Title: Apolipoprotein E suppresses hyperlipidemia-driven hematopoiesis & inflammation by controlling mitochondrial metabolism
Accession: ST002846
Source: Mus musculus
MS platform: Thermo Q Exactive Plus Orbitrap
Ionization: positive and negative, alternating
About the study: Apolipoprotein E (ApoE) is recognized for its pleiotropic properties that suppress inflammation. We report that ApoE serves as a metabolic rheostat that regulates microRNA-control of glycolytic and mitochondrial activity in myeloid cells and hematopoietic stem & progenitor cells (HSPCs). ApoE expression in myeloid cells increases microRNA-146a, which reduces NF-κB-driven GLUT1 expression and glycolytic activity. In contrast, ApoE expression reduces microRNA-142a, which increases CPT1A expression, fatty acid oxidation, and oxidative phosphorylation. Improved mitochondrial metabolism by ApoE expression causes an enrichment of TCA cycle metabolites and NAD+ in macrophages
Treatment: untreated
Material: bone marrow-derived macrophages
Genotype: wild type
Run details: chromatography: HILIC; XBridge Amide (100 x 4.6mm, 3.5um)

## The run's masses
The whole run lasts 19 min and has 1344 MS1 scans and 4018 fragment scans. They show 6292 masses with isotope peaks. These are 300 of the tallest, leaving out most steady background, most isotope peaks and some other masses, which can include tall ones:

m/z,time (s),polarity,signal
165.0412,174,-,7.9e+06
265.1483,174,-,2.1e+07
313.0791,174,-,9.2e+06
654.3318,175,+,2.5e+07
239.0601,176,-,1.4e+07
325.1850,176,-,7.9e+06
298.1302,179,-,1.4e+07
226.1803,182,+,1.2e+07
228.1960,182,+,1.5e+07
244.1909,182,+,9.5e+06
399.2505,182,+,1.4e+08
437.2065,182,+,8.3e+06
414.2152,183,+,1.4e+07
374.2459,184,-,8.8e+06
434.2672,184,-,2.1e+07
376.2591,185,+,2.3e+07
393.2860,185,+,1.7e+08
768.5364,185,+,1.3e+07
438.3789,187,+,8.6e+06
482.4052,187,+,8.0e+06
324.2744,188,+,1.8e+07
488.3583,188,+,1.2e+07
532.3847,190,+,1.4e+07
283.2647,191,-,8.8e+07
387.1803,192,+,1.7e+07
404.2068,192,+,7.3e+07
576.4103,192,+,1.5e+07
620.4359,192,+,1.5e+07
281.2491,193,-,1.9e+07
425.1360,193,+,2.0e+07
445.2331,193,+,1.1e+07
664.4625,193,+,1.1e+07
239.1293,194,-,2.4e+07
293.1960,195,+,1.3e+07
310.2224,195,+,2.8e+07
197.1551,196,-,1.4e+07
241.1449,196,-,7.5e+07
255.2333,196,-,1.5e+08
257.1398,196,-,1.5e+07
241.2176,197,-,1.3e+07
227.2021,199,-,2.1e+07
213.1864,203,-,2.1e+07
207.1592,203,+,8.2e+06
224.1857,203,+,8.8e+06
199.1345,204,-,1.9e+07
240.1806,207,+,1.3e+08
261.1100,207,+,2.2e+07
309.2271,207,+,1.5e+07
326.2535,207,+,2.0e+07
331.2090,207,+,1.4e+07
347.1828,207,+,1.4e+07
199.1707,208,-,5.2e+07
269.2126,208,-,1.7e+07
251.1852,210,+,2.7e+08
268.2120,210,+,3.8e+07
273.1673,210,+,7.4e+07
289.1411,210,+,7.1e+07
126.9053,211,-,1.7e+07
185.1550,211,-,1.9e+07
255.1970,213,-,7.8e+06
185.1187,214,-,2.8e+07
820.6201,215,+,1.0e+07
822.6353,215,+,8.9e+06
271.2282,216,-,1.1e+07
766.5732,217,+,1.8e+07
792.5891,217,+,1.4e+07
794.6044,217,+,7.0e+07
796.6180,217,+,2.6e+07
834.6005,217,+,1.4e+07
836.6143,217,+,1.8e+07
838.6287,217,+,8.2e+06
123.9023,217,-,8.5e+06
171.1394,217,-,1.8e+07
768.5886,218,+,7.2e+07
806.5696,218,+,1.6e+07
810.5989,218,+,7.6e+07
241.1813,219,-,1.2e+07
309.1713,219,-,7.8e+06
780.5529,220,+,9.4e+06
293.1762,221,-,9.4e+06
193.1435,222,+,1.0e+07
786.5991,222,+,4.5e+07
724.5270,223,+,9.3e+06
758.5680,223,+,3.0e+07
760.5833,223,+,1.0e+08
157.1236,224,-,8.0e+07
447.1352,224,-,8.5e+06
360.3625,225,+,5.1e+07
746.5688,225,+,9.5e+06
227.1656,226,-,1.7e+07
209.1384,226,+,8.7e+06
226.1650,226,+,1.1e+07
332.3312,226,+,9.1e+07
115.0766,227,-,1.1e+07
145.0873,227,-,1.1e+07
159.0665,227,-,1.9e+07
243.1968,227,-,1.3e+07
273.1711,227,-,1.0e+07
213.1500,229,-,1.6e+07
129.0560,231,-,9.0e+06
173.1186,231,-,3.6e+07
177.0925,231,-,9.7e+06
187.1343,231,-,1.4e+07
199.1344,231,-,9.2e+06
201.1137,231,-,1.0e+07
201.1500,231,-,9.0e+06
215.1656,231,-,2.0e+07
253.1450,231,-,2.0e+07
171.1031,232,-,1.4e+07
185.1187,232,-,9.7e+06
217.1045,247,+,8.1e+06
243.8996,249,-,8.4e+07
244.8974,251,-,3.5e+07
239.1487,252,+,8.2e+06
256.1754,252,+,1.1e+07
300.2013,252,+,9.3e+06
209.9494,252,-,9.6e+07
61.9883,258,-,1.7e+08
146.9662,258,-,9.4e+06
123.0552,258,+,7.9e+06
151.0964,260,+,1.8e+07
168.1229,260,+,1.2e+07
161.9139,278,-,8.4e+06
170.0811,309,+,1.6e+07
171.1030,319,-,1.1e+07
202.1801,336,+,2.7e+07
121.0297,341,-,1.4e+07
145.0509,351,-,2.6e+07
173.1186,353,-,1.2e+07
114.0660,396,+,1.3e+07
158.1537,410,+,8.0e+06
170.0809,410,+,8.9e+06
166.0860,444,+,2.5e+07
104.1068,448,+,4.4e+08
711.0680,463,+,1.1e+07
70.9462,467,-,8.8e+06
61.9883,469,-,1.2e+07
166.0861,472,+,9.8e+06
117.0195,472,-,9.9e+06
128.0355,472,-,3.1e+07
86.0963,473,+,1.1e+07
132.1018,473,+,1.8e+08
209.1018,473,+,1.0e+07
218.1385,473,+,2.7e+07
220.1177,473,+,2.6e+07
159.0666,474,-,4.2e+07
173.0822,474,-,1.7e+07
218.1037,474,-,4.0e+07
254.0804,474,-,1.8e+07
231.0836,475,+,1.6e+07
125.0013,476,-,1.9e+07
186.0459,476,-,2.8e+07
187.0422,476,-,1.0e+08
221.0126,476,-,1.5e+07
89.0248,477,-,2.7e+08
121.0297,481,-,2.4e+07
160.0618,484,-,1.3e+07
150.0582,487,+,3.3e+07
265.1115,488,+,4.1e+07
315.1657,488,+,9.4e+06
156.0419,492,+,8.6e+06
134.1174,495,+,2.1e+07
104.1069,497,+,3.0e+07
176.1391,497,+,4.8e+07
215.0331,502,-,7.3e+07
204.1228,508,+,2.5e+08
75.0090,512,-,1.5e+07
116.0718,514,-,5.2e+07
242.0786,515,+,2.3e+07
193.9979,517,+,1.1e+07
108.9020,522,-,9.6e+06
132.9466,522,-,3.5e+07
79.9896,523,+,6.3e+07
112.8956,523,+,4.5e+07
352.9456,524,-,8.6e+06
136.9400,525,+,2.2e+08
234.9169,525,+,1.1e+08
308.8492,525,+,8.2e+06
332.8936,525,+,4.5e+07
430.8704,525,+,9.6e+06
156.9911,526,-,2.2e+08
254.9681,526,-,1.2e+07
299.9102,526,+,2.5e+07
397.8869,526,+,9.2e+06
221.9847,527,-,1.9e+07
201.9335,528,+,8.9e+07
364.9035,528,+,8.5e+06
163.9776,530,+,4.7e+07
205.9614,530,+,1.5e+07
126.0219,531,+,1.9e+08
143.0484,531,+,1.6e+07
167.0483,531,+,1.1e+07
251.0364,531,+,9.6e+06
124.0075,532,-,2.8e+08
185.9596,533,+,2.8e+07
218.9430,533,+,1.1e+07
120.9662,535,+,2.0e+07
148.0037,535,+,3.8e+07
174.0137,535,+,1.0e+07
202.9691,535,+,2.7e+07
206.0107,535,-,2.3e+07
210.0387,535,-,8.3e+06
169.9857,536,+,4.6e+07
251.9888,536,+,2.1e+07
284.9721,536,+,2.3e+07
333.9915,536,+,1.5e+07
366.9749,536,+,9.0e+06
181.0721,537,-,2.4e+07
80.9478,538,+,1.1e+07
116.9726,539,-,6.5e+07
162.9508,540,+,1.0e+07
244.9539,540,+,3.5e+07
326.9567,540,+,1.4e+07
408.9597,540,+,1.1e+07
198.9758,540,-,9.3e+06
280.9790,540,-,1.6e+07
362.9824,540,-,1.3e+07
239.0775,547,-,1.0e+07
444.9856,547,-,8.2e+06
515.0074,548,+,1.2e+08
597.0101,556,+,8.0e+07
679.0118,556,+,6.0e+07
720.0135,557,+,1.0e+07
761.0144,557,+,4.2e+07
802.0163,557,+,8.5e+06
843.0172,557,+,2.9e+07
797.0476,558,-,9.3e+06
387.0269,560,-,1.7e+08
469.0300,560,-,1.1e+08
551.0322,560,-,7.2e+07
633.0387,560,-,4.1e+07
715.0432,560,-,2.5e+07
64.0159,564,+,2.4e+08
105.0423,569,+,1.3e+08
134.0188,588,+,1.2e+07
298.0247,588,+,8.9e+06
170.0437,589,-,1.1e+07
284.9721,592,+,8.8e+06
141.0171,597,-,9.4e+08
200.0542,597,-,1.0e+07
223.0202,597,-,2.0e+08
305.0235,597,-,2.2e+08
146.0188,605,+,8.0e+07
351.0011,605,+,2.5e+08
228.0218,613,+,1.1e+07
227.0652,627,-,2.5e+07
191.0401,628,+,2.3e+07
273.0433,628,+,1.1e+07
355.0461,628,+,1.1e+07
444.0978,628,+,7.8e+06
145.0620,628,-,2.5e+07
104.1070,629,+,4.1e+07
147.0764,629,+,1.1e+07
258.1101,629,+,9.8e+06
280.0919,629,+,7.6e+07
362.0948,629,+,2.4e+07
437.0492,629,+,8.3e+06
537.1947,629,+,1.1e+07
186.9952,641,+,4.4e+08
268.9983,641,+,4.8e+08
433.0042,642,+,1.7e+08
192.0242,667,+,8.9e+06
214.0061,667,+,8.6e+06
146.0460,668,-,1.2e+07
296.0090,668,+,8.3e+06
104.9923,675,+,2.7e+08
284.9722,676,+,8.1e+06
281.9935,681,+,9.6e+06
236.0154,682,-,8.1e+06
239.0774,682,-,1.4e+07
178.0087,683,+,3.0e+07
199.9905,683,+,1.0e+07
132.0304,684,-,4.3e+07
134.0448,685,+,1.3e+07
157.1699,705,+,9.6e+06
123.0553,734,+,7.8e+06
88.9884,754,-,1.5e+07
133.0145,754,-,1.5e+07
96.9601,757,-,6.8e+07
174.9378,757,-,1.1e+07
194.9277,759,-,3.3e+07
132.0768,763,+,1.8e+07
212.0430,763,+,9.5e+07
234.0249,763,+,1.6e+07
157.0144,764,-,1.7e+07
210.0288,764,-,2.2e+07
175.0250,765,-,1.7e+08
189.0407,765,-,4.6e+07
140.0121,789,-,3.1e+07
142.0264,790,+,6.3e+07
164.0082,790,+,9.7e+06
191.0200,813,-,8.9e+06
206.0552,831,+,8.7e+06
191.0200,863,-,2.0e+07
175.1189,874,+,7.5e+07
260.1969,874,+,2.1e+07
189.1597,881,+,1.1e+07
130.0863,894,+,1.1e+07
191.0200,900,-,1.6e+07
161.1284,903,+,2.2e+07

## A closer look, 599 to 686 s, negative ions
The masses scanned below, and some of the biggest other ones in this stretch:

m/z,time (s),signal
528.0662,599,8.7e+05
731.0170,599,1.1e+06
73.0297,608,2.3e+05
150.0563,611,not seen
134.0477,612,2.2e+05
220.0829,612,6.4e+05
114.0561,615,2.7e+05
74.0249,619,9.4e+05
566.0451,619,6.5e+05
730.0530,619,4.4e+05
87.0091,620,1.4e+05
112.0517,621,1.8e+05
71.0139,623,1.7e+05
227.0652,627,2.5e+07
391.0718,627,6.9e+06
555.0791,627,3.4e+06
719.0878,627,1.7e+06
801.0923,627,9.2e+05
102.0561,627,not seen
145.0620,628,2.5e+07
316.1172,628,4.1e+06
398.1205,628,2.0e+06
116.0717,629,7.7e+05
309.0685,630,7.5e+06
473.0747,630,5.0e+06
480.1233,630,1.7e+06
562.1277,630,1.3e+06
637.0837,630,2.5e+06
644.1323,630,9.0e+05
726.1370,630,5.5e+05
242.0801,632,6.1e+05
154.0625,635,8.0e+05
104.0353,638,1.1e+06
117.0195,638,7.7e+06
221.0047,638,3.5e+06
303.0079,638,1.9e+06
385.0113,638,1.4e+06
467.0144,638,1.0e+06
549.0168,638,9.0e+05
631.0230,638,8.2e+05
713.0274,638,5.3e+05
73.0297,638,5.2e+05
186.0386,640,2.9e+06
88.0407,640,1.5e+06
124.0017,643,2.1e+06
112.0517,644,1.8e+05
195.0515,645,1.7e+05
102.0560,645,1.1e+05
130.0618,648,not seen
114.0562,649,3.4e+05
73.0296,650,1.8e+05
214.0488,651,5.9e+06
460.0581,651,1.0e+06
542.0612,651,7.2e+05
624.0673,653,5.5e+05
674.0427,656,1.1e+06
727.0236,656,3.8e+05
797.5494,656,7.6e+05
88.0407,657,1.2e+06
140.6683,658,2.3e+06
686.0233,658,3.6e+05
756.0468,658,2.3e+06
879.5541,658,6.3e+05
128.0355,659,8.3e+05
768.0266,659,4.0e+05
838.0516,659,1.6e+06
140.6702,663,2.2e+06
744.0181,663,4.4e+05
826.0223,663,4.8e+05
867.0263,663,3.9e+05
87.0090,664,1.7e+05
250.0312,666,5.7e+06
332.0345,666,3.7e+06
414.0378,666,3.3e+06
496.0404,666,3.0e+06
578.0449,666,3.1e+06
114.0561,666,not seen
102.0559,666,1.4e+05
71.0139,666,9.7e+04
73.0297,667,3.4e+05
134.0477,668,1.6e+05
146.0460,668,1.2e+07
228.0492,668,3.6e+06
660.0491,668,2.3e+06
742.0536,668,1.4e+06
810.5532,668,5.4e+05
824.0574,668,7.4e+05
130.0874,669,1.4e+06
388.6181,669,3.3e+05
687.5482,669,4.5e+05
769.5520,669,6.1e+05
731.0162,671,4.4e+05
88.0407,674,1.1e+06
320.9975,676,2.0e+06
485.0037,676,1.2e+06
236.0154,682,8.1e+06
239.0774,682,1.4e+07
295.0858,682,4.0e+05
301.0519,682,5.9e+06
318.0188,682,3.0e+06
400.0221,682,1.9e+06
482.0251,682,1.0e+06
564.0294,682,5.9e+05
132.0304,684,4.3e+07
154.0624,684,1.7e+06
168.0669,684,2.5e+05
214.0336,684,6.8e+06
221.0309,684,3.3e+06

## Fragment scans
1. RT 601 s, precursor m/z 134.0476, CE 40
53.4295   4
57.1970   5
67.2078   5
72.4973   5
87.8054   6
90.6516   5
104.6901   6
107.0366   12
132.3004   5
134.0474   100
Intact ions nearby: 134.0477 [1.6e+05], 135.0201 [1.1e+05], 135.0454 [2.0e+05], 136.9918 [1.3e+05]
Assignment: Ion formula C5H4N5-; adduct and structure open. A better scan would help confirm this.

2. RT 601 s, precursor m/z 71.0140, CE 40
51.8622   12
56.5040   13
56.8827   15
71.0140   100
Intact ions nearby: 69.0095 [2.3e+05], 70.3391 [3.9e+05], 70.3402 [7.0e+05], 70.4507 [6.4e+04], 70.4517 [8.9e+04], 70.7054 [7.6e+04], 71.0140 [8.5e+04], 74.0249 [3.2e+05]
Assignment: Ion formula C3H3O2-; adduct and structure open. Another ion of the same compound would help confirm this. The spectrum may be mixed.

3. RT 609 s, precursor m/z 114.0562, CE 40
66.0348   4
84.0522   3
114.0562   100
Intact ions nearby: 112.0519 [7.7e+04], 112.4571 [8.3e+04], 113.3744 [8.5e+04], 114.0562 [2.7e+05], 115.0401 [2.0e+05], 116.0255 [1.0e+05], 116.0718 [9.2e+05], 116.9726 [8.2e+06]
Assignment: C5H8NO2-; most likely C5H9NO2 as [M-H]-. No structure assigned. A better scan would help confirm this.
Peaks: 66.0348: C4H4N- loss of CH4O2; 114.0562: C5H8NO2- precursor

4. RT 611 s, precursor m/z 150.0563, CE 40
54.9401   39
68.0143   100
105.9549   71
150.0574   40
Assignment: Ion formula C8H8NO2-; adduct and structure open.

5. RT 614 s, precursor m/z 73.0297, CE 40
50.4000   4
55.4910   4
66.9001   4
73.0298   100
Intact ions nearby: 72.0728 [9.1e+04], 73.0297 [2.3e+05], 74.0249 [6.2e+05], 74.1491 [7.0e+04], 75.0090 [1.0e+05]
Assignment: Ion formula C3H5O2-; adduct and structure open. May be an in-source fragment.

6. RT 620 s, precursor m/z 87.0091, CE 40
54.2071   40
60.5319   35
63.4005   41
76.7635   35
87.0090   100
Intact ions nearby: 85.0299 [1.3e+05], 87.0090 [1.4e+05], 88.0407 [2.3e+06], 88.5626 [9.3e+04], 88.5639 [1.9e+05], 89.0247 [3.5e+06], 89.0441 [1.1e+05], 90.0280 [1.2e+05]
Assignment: Ion formula probably C3H3O3-. May be an in-source fragment. Some main peaks are unassigned, so the spectrum may be mixed.

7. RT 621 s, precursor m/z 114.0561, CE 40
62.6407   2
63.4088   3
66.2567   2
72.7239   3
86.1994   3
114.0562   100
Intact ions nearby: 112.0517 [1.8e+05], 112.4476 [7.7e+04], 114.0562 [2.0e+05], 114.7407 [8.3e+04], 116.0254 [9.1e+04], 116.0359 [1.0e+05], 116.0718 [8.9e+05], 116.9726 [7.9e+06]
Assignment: Ion formula C5H8NO2-; adduct and structure open. A better scan would help confirm this.

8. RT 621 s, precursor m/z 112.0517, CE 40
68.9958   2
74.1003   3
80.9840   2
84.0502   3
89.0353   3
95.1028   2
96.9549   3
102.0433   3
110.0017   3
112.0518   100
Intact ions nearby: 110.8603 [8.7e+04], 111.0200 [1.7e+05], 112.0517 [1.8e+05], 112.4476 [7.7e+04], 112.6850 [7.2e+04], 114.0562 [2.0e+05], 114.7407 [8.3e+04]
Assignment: C4H6N3O-; most likely C4H7N3O as [M-H]-. No structure assigned.

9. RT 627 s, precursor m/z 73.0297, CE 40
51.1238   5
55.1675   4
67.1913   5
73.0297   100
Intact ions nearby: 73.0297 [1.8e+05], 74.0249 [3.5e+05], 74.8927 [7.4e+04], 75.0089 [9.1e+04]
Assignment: Ion formula C3H5O2-; adduct and structure open. May be an in-source fragment.

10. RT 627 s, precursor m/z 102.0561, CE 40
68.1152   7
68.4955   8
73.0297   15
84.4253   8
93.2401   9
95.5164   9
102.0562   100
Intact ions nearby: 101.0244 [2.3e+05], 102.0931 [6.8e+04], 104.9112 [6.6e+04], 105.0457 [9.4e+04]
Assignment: Ion formula C4H8NO2-; adduct and structure open. A better scan would help confirm this.

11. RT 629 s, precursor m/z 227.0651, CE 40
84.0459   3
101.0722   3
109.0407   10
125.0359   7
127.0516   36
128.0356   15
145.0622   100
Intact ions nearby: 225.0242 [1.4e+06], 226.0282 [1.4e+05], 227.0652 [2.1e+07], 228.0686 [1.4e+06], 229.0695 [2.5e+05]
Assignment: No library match. No formula scored well. Low-mass fragments fit 145.0622 C5H9N2O3-, 128.0356 C5H6NO3-, 127.0516 C5H7N2O2-.

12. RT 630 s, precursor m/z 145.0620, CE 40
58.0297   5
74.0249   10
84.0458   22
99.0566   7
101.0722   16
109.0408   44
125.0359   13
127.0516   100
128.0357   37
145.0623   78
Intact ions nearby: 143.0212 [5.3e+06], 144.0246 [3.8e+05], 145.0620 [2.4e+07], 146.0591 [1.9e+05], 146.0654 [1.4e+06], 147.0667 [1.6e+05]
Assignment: Glutamine, C5H10N2O3, [M-H]-, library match (level 2). SMILES N=C(O)CCC(N)C(=O)O Alternative with the same formula: Ala-gly (CC(N)C(=O)NCC(=O)O). Belongs to Carboxylic acids and derivatives.
Peaks: 74.0249: C2H4NO2- loss of C3H5NO; 84.0458: C4H6NO- loss of CH3NO2; 101.0722: C4H9N2O- loss of CO2; 109.0408: C5H5N2O- loss of 2 H2O; 127.0516: C5H7N2O2- loss of H2O; 128.0357: C5H6NO3- loss of NH3; 145.0623: C5H9N2O3- precursor

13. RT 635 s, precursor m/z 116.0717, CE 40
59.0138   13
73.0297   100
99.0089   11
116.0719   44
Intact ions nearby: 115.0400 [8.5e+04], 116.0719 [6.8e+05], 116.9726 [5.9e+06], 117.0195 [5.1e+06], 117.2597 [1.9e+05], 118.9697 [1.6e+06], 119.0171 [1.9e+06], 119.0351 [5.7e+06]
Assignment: Ion formula probably C5H10NO2-.
Peaks: 59.0138: C2H3O2- loss of C3H7N; 73.0297: C3H5O2- loss of C2H5N; 116.0719: C5H10NO2- precursor

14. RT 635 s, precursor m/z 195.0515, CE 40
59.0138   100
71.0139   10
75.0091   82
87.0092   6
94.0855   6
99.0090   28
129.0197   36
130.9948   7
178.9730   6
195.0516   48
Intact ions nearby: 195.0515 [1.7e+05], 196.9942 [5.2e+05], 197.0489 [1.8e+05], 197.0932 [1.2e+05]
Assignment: [M-H]- of C6H12O7; probably Gluconic acid, O=C(O)C(O)C(O)C(O)C(O)CO or a near isomer. Likely class: Organooxygen compounds.
Peaks: 59.0138: C2H3O2-; 71.0139: C3H3O2-; 75.0091: C2H3O3-; 87.0092: C3H3O3-; 99.0090: C4H3O3-; 129.0197: C5H5O4-; 195.0516: C6H11O7- precursor

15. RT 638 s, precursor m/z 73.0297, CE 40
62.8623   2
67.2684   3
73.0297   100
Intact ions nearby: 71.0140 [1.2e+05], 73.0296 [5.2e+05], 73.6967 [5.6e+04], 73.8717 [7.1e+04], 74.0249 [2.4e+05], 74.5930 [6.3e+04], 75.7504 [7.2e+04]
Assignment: Ion formula C3H5O2-; adduct and structure open. May be an in-source fragment.

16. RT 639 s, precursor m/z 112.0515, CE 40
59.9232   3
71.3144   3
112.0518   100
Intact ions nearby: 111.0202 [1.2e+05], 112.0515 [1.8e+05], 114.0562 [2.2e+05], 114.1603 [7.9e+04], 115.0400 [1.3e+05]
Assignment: Ion formula C4H6N3O-; adduct and structure open. A better scan would help confirm this.

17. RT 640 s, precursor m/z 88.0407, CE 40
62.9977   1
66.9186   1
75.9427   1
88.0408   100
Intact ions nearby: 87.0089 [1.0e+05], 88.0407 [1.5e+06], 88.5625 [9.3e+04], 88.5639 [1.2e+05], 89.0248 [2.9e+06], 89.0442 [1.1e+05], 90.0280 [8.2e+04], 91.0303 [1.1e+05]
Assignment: Ion formula probably C3H6NO2-.

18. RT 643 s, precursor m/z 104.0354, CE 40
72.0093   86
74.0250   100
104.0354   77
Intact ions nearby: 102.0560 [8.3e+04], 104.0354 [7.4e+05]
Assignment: [M-H]- of C3H7NO3, probably SERINE, NC(CO)C(=O)O. Likely class: Carboxylic acids and derivatives.
Candidates for C3H7NO3 [M-H]-, with the chance of each: SERINE, NC(CO)C(=O)O 0.89; other 0.11
Peaks: 72.0093: C2H2NO2- loss of CH4O; 74.0250: C2H4NO2- glycinate; 104.0354: C3H6NO3- precursor

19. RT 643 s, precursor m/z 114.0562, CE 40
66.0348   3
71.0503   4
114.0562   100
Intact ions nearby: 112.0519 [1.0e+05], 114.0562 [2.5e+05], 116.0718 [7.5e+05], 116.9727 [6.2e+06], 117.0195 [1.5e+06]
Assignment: Ion formula C5H8NO2-; adduct and structure open. A better scan would help confirm this.
Peaks: 66.0348: C4H4N- loss of CH4O2; 71.0503: C4H7O- loss of HNCO; 114.0562: C5H8NO2- precursor

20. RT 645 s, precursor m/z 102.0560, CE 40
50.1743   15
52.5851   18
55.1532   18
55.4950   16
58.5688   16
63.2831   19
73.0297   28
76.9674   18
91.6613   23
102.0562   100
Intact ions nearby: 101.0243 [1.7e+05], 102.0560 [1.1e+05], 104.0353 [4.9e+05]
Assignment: C4H8NO2-; most likely C4H9NO2 as [M-H]-. No structure assigned. Some main peaks are unassigned, so the spectrum may be mixed.

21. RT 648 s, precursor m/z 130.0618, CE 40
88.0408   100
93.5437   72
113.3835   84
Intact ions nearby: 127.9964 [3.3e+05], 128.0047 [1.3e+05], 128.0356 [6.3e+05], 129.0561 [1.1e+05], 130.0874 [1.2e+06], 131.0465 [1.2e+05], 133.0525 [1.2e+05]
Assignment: Ion formula probably C4H8N3O2-. Another ion of the same compound would help confirm this.

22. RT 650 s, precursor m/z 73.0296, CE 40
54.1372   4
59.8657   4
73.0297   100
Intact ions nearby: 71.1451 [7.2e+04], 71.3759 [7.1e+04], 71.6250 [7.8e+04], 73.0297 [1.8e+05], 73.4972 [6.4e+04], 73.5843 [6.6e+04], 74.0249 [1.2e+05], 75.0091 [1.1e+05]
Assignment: Ion formula probably C3H5O2-. A better scan would help confirm this.

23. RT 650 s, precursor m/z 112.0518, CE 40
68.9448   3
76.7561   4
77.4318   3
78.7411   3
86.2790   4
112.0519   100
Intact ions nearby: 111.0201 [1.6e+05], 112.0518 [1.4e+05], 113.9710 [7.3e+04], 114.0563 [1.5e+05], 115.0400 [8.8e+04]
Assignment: Ion formula probably C4H6N3O-. A better scan would help confirm this.

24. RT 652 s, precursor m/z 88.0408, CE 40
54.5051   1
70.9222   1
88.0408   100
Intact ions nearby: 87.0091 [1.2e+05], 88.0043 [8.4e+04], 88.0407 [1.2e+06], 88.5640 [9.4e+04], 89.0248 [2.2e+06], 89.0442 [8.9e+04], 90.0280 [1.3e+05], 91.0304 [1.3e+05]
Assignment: Ion formula C3H6NO2-; adduct and structure open. A better scan would help confirm this.

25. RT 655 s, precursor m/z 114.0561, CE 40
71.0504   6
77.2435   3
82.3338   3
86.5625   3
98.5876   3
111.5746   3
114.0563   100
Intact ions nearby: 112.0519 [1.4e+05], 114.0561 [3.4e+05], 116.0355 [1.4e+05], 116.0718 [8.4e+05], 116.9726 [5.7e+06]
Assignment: Ion formula C5H8NO2-; adduct and structure open. A better scan would help confirm this.

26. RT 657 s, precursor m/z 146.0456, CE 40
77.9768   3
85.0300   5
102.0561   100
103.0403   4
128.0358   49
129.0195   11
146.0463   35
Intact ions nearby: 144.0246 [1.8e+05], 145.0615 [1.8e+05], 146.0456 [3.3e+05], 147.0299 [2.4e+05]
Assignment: [M-H]- of C5H9NO4; probably glutamic acid, NC(CCC(=O)O)C(=O)O or a near isomer. Likely class: Carboxylic acids and derivatives.
Candidates for C5H9NO4 [M-H]-, with the chance of each: glutamic acid, NC(CCC(=O)O)C(=O)O 0.44; other 0.56
Peaks: 85.0300: C4H5O2- loss of CH3NO2; 102.0561: C4H8NO2- loss of CO2; 103.0403: C4H7O3- loss of HNCO; 128.0358: C5H6NO3- loss of H2O; 129.0195: C5H5O4- loss of NH3; 146.0463: C5H8NO4- precursor

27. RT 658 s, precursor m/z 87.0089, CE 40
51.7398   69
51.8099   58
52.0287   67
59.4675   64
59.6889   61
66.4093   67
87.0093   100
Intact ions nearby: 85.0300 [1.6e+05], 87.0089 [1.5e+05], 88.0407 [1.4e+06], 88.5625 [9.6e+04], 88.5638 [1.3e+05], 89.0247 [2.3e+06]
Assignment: Ion formula probably C3H3O3-. Another ion of the same compound would help confirm this. Some main peaks are unassigned, so the spectrum may be mixed.

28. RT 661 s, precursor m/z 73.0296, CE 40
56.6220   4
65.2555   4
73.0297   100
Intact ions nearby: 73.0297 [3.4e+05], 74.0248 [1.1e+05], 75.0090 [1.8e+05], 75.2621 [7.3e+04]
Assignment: Ion formula probably C3H5O2-. A better scan would help confirm this.

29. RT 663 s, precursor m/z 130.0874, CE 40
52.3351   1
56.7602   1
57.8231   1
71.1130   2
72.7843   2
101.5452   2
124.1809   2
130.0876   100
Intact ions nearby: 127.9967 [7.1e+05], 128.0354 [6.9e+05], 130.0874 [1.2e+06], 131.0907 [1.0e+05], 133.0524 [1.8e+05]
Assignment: Ion formula C6H12NO2-; adduct and structure open. A better scan would help confirm this.

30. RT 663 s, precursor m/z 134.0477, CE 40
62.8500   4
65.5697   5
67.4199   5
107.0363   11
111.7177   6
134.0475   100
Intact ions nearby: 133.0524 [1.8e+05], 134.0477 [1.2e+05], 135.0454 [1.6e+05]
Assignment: Ion formula C5H4N5-; adduct and structure open. A better scan would help confirm this.

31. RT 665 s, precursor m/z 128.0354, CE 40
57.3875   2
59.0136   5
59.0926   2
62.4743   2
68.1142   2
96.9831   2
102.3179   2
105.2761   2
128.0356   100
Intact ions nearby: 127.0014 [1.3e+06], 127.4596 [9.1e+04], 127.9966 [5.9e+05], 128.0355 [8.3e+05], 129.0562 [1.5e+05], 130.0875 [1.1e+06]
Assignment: Ion formula C5H6NO3-; adduct and structure open. A better scan would help confirm this.

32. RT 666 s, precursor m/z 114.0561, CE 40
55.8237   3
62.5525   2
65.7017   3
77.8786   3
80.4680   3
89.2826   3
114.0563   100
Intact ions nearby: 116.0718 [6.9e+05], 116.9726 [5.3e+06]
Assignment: Ion formula C5H8NO2-; adduct and structure open. A better scan would help confirm this.

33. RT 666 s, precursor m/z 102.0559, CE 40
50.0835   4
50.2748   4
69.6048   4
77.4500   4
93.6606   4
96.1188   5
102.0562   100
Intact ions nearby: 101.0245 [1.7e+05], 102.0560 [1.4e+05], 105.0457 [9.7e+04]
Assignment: Ion formula C4H8NO2-; adduct and structure open. A better scan would help confirm this.

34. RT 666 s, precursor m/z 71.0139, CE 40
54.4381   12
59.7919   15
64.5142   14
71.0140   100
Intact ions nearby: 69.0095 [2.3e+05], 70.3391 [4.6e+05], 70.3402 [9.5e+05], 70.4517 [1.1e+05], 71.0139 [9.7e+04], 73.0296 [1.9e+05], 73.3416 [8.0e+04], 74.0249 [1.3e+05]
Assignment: Ion formula C3H3O2-; adduct and structure open. Another ion of the same compound would help confirm this. The spectrum may be mixed.

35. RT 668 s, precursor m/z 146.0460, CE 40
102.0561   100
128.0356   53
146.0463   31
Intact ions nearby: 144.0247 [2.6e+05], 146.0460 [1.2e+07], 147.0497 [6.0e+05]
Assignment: [M-H]- of C5H9NO4: glutamic acid, NC(CCC(=O)O)C(=O)O. Likely class: Carboxylic acids and derivatives.
Candidates for C5H9NO4 [M-H]-, with the chance of each: glutamic acid, NC(CCC(=O)O)C(=O)O 0.96; other 0.04
Peaks: 102.0561: C4H8NO2- loss of CO2; 128.0356: C5H6NO3- loss of H2O; 146.0463: C5H8NO4- precursor

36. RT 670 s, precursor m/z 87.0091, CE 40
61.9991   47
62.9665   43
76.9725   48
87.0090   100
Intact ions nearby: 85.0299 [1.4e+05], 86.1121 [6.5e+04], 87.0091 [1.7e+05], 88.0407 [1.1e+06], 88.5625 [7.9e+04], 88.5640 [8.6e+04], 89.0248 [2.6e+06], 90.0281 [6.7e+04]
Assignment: Ion formula probably C3H3O3-. Some main peaks are unassigned, so the spectrum may be mixed.

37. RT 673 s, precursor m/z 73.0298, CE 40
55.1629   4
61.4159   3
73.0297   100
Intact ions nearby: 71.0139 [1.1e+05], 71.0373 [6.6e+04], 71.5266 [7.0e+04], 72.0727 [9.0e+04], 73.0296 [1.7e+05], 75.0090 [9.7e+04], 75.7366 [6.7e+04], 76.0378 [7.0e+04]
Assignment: Ion formula C3H5O2-; adduct and structure open. A better scan would help confirm this.

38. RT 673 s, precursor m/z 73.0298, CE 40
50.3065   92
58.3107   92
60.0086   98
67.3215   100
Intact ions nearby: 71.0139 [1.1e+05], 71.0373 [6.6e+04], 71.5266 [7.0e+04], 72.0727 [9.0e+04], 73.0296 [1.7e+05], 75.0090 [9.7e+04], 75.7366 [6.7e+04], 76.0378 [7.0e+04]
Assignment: Ion formula C3H5O2-; adduct and structure open. A better scan would help confirm this. Some main peaks are unassigned, so the spectrum may be mixed.

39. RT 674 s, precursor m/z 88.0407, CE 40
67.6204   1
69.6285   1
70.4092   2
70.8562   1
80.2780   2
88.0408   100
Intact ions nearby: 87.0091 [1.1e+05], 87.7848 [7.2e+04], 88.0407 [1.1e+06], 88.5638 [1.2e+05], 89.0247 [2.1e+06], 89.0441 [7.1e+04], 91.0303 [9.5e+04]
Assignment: Ion formula probably C3H6NO2-. A better scan would help confirm this.

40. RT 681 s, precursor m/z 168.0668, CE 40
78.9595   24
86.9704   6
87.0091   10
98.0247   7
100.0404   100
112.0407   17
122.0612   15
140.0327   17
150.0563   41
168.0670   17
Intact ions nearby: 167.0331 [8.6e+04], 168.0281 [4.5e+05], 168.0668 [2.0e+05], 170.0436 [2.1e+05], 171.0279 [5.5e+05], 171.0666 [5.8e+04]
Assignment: Ion formula probably C8H10NO3-. This spectrum alone may not be enough to confirm it. The spectrum may be mixed.
Peaks: 87.0091: C3H3O3- loss of C5H7N; 98.0247: C4H4NO2- loss of C4H6O; 100.0404: C4H6NO2- loss of C4H4O; 112.0407: C5H6NO2- loss of C3H4O; 122.0612: C7H8NO- loss of CH2O2; 150.0563: C8H8NO2- loss of H2O; 168.0670: C8H10NO3- precursor

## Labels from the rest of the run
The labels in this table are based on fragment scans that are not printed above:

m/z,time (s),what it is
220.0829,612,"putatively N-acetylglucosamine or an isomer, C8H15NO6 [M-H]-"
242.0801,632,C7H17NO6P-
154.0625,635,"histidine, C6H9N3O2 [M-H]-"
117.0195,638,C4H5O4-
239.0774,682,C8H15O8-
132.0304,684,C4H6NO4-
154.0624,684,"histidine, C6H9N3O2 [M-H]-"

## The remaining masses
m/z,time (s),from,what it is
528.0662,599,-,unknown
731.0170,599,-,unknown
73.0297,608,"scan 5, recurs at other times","probably C3H5O2- (perhaps background, or a peak's tail)"
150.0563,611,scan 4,"probably C8H8NO2- (not in the survey scan, so doubtful)"
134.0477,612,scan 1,probably C5H4N5-
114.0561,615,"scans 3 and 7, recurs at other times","probably C5H9NO2 [M-H]- (perhaps background, or a peak's tail)"
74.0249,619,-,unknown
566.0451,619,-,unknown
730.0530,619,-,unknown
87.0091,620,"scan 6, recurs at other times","tentatively C3H3O3- (the spectrum may be mixed) (perhaps background, or a peak's tail)"
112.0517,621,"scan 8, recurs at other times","probably C4H7N3O [M-H]- (perhaps background, or a peak's tail)"
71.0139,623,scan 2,probably C3H3O2- (the spectrum may be mixed)
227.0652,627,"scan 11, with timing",probably [M-H+CH3COONa]- of the molecule that gives 145.0620 (putatively Glutamine or an isomer)
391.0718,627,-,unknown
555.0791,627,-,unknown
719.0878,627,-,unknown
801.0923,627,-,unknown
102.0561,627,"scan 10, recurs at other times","probably C4H8NO2- (not in the survey scan, so doubtful) (perhaps background, or a peak's tail)"
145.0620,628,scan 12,"putatively Glutamine or an isomer, C5H10N2O3 [M-H]-"
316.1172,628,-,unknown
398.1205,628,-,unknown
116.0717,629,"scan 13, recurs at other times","tentatively C5H10NO2- (perhaps background, or a peak's tail)"
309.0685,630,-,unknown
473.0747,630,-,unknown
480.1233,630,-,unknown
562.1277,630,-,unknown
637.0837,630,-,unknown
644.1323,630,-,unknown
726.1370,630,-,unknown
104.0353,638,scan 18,"likely SERINE, C3H7NO3 [M-H]-"
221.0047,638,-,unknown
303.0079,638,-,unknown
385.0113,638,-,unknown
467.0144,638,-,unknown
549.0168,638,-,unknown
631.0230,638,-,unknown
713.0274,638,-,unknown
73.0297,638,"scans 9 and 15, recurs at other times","probably C3H5O2- (perhaps background, or a peak's tail)"
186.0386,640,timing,probably [M-H+CH3COONa]- of the molecule that gives 104.0353 (likely SERINE)
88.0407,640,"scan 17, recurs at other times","tentatively C3H6NO2- (perhaps background, or a peak's tail)"
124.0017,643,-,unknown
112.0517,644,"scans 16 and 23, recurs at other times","probably C4H6N3O- (perhaps background, or a peak's tail)"
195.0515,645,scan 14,"likely Gluconic acid or an isomer, C6H12O7 [M-H]-"
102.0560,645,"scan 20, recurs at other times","probably C4H9NO2 [M-H]- (the spectrum may be mixed) (perhaps background, or a peak's tail)"
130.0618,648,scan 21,"tentatively C4H8N3O2- (not in the survey scan, so doubtful)"
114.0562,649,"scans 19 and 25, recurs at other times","probably C5H8NO2- (perhaps background, or a peak's tail)"
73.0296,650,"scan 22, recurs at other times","tentatively C3H5O2- (perhaps background, or a peak's tail)"
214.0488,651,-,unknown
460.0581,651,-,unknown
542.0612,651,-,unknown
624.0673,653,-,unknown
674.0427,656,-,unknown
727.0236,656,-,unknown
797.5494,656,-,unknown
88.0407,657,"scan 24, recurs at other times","probably C3H6NO2- (perhaps background, or a peak's tail)"
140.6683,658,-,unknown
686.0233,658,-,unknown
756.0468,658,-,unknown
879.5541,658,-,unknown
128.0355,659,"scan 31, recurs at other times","probably C5H6NO3- (perhaps background, or a peak's tail)"
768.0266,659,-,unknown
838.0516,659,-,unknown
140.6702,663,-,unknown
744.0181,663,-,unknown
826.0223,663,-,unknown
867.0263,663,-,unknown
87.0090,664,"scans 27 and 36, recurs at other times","tentatively C3H3O3- (the spectrum may be mixed) (perhaps background, or a peak's tail)"
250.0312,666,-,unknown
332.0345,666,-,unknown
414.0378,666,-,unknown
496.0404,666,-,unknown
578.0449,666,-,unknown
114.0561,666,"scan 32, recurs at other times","probably C5H8NO2- (not in the survey scan, so doubtful) (perhaps background, or a peak's tail)"
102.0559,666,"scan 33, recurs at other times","probably C4H8NO2- (perhaps background, or a peak's tail)"
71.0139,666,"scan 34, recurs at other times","probably C3H3O2- (the spectrum may be mixed) (perhaps background, or a peak's tail)"
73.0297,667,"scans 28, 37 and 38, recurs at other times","tentatively C3H5O2- (perhaps background, or a peak's tail)"
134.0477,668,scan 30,probably C5H4N5-
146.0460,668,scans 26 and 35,"likely glutamic acid or an isomer, C5H9NO4 [M-H]-"
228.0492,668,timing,probably [M-H+CH3COONa]- of the molecule that gives 146.0460 (likely glutamic acid or an isomer)
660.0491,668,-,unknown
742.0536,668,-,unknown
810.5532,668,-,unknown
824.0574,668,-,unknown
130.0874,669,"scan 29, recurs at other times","probably C6H12NO2- (perhaps background, or a peak's tail)"
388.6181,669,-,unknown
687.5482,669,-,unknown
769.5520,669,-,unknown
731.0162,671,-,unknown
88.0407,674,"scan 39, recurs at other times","tentatively C3H6NO2- (perhaps background, or a peak's tail)"
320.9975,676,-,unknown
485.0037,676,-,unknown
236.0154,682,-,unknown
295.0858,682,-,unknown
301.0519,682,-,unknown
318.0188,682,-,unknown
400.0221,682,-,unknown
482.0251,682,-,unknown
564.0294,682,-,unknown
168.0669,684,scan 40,tentatively C8H10NO3- (the spectrum may be mixed)
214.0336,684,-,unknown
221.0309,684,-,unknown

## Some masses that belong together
- At 628 s, 2 masses probably come from one molecule, putatively Glutamine or an isomer (C5H10N2O3): 145.0620 [M-H]- and 227.0652 [M-H+CH3COONa]-.
- At 638 s, 2 masses probably come from one molecule, likely SERINE (C3H7NO3): 104.0353 [M-H]- and 186.0386 [M-H+CH3COONa]-.
- At 668 s, 2 masses probably come from one molecule, likely glutamic acid or an isomer (C5H9NO4): 146.0460 [M-H]- and 228.0492 [M-H+CH3COONa]-.